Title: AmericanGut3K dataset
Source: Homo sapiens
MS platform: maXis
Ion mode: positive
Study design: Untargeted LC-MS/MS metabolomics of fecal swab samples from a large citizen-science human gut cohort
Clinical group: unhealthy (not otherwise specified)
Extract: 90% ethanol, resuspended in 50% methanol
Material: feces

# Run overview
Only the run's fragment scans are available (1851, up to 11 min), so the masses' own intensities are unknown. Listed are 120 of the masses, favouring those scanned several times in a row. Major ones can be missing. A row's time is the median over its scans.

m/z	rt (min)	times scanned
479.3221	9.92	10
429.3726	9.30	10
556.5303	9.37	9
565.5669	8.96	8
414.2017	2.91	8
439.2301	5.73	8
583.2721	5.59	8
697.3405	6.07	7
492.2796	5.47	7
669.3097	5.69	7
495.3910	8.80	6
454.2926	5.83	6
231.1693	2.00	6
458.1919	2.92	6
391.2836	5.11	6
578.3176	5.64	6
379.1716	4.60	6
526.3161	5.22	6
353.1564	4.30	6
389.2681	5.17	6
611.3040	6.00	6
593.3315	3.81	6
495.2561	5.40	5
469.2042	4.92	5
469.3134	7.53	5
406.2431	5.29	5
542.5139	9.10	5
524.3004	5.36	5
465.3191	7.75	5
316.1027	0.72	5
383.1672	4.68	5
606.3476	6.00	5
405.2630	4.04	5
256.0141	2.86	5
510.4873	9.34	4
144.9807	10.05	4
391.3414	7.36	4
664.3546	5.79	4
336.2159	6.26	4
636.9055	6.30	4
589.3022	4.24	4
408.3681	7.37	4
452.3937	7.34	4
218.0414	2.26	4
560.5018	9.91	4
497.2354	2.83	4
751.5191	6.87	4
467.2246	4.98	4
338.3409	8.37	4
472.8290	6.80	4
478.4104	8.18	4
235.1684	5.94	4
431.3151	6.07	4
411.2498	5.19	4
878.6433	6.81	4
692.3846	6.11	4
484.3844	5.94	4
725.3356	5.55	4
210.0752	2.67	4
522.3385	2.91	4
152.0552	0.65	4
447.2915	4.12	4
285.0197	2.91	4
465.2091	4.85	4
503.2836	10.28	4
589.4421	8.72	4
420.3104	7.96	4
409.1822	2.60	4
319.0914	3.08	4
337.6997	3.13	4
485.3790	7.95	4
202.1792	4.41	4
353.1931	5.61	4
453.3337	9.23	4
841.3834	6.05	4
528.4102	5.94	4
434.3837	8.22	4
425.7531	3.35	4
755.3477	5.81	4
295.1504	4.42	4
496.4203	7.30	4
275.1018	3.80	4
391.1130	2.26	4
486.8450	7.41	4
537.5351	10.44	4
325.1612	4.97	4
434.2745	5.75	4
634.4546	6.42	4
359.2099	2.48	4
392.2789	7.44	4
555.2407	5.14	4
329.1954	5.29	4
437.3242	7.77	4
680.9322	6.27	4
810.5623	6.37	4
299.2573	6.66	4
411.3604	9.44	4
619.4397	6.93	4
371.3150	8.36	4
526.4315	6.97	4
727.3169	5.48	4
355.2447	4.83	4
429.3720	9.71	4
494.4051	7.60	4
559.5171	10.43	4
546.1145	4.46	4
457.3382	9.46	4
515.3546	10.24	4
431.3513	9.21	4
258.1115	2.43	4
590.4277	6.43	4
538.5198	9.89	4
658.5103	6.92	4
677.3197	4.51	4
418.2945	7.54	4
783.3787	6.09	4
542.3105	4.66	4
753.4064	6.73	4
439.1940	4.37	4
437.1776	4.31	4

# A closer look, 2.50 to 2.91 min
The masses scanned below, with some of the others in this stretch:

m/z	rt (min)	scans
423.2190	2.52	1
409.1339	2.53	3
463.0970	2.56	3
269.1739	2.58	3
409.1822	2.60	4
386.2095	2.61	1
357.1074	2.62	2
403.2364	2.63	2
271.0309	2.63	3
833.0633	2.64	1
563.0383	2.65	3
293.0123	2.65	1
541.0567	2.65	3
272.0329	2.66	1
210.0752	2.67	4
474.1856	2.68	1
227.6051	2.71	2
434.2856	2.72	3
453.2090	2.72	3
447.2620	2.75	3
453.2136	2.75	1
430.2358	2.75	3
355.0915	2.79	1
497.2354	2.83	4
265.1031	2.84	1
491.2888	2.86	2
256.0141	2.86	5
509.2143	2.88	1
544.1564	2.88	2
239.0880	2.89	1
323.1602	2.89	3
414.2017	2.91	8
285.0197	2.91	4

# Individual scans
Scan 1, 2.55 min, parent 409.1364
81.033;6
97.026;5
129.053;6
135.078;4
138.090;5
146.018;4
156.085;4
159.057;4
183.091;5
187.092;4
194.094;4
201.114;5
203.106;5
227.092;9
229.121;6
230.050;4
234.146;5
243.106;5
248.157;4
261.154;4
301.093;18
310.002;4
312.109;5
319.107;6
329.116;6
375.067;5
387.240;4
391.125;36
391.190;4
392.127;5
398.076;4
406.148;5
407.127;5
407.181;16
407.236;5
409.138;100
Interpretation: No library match. Formula: undetermined. Neutral losses: H2O to 391.125.

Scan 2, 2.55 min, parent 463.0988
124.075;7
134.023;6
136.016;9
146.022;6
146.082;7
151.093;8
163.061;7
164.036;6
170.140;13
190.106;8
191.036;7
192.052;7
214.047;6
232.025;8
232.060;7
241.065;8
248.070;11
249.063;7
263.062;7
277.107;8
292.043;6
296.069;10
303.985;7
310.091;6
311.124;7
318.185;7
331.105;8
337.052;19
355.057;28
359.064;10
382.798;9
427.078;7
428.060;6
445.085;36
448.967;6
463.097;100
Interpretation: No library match. Formula candidates: C21H23N2O6S2+, score 0.22. Neutral losses: H2O to 445.085, H2O + NH3 to 428.060, 2 H2O to 427.078.

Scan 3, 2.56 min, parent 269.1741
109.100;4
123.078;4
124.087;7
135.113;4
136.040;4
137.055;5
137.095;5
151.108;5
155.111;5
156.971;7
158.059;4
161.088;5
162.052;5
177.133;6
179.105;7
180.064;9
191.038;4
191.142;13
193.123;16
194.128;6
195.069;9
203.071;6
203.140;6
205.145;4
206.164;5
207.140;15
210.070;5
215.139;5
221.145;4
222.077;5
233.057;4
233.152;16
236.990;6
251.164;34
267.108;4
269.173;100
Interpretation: Ion formula C15H25O4+; adduct and structure open.

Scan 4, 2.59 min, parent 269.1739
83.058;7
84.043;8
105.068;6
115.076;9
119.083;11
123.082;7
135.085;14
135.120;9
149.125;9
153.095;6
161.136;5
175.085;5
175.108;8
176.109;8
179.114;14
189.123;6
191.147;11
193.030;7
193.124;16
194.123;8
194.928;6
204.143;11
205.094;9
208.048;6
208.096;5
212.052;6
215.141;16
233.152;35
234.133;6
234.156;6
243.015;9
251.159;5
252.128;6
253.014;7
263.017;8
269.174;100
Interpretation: Ion formula probably C15H25O4+.

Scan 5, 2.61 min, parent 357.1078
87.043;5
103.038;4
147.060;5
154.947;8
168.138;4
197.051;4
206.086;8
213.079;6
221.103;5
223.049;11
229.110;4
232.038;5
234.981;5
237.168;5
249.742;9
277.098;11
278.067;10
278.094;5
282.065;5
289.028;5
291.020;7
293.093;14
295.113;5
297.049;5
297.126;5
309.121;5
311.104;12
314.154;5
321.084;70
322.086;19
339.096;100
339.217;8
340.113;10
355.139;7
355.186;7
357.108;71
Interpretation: C18H17N2O6+; most likely C18H16N2O6 as [M+H]+. No structure assigned.

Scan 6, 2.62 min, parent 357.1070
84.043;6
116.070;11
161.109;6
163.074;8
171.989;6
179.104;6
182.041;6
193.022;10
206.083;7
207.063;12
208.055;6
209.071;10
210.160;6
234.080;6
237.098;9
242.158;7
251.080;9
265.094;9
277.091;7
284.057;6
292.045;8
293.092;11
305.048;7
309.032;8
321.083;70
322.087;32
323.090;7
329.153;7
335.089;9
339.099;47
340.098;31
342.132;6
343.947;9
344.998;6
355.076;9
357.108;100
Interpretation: Ion formula C18H17N2O6+; adduct and structure open. A better scan would help confirm this.

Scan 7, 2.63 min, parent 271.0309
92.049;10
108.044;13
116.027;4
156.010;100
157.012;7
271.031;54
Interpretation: [M+H]+ of sulfamethizole (C9H10N4O2S2); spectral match. c1(N)ccc(S(=O)(=O)Nc2nnc(C)s2)cc1. Compound class: Benzene and substituted derivatives.

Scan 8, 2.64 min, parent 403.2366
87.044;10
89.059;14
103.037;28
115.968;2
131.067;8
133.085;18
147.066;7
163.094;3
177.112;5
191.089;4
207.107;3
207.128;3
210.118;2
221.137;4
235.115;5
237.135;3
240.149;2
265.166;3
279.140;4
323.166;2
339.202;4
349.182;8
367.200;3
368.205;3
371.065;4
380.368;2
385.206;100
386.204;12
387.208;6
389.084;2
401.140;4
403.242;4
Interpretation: Reads as magnesium adduct ion (MgC14H36N4O6Na+).

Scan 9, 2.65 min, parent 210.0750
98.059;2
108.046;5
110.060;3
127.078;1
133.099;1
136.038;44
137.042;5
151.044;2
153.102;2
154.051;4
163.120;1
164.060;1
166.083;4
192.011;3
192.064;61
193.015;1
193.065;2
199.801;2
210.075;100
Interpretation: Likely 2-hydroxy-5-(propanoylamino)benzoic acid, CCC(=O)Nc1ccc(O)c(C(=O)O)c1 (C10H11NO4, [M+H]+). Likely class: Benzene and substituted derivatives. A better scan would help confirm this.
Structure candidates for C10H11NO4 [M+H]+, most likely first:
- 2-hydroxy-5-(propanoylamino)benzoic acid, CCC(=O)Nc1ccc(O)c(C(=O)O)c1: 0.74
- none of these: 0.26

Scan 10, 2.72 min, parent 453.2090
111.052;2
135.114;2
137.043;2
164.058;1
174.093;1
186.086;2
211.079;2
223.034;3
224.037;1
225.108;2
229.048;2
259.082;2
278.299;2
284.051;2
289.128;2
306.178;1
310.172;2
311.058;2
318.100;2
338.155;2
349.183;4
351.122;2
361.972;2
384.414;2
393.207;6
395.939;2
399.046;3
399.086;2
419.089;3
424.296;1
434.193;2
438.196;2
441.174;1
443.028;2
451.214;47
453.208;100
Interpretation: Ion formula probably C24H31F2O6+. A better scan would help confirm this.

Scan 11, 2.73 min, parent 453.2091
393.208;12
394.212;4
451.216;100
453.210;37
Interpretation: Ion formula probably C24H31F2O6+. A better scan would help confirm this. Much of the strong signal is not assigned to this ion.

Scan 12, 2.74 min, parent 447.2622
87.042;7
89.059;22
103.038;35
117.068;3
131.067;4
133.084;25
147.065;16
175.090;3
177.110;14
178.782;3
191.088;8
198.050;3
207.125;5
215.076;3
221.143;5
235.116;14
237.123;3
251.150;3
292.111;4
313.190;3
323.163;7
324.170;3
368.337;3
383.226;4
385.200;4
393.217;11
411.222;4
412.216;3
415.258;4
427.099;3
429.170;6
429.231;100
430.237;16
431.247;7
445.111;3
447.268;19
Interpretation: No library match. Formula: undetermined. Small ions: 103.038 C4H7O3+, 89.059 C4H9O2+. Commonly read as 89.059 (polyethylene glycol unit), though other structures fit.

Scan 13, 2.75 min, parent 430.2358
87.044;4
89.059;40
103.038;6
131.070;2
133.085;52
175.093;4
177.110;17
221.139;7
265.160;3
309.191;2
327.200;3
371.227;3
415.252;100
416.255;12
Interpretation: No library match. Formula: undetermined. Small ions: 103.038 C4H7O3+, 89.059 C4H9O2+. Commonly read as 89.059 (polyethylene glycol unit), though other structures fit.

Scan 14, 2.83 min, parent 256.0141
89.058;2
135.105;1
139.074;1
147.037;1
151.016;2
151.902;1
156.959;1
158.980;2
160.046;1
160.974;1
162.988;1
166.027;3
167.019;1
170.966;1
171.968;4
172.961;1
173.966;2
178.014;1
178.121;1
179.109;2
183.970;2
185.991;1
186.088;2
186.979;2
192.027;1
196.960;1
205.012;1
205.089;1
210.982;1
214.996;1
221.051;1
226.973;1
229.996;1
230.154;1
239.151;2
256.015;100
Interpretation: Ion formula C9H8Cl2N5+; adduct and structure open. A better scan would help confirm this.

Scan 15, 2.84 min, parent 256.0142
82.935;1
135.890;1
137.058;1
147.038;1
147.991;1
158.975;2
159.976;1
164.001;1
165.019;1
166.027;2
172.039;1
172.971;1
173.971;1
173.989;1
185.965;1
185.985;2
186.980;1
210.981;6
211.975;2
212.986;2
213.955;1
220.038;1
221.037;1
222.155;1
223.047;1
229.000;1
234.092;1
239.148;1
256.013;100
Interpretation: Ion formula C9H8Cl2N5+; adduct and structure open.

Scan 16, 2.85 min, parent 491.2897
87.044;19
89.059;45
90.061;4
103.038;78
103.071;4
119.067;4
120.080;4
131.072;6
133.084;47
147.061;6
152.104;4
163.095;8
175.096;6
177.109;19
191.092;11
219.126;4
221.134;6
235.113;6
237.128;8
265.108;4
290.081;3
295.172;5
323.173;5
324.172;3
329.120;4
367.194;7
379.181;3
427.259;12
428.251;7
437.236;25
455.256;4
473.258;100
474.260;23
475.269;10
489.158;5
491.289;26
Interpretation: Ion formula probably C28H44O5P+. This spectrum alone may not be enough to confirm it.

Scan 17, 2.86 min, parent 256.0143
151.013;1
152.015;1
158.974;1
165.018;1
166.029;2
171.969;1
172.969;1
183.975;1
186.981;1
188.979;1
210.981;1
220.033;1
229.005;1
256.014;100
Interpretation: Ion formula C9H8Cl2N5+; adduct and structure open. A better scan would help confirm this.

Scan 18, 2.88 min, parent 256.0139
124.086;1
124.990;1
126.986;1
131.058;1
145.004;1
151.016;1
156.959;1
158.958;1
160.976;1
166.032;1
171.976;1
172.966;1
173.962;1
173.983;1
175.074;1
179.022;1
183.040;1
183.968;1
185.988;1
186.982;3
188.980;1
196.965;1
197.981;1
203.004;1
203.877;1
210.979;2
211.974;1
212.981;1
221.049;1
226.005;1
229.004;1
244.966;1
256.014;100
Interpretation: Ion formula C9H8Cl2N5+; adduct and structure open. A better scan would help confirm this.

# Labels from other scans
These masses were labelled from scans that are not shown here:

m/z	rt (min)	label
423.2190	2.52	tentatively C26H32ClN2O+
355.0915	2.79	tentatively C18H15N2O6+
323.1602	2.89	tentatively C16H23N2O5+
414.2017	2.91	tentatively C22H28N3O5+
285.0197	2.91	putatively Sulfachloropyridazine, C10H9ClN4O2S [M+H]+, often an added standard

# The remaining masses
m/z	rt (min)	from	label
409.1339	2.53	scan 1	unlabelled
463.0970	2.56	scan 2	unlabelled
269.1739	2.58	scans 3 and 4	probably C15H25O4+
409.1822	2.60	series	likely an ethoxylated polymer, one of a series with steps of C2H4O
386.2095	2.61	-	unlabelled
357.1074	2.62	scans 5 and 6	probably C18H16N2O6 [M+H]+
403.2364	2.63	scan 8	probably a magnesium adduct ion
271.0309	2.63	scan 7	putatively sulfamethizole, C9H10N4O2S2 [M+H]+, often an added standard
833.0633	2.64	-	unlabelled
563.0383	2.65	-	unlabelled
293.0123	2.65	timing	probably [M+Na]+ of the molecule that gives 271.0309 (putatively sulfamethizole), often an added standard
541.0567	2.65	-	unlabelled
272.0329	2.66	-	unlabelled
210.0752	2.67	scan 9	likely 2-hydroxy-5-(propanoylamino)benzoic acid, C10H11NO4 [M+H]+
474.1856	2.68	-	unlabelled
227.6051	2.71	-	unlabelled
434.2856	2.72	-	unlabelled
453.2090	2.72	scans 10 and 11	tentatively C24H31F2O6+, in a PEG-type series, so probably a contaminant
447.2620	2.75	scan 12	unlabelled
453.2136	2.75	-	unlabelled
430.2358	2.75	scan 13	unlabelled
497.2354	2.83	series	likely an ethoxylated polymer, one of a series with steps of C2H4O
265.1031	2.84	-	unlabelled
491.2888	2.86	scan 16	tentatively C28H44O5P+
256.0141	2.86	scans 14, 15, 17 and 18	probably C9H8Cl2N5+
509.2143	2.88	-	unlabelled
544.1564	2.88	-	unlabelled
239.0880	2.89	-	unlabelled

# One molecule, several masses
- At 2.63 min, 2 masses probably come from one molecule, putatively sulfamethizole (C9H10N4O2S2), often an added standard: 271.0309 [M+H]+ and 293.0123 [M+Na]+.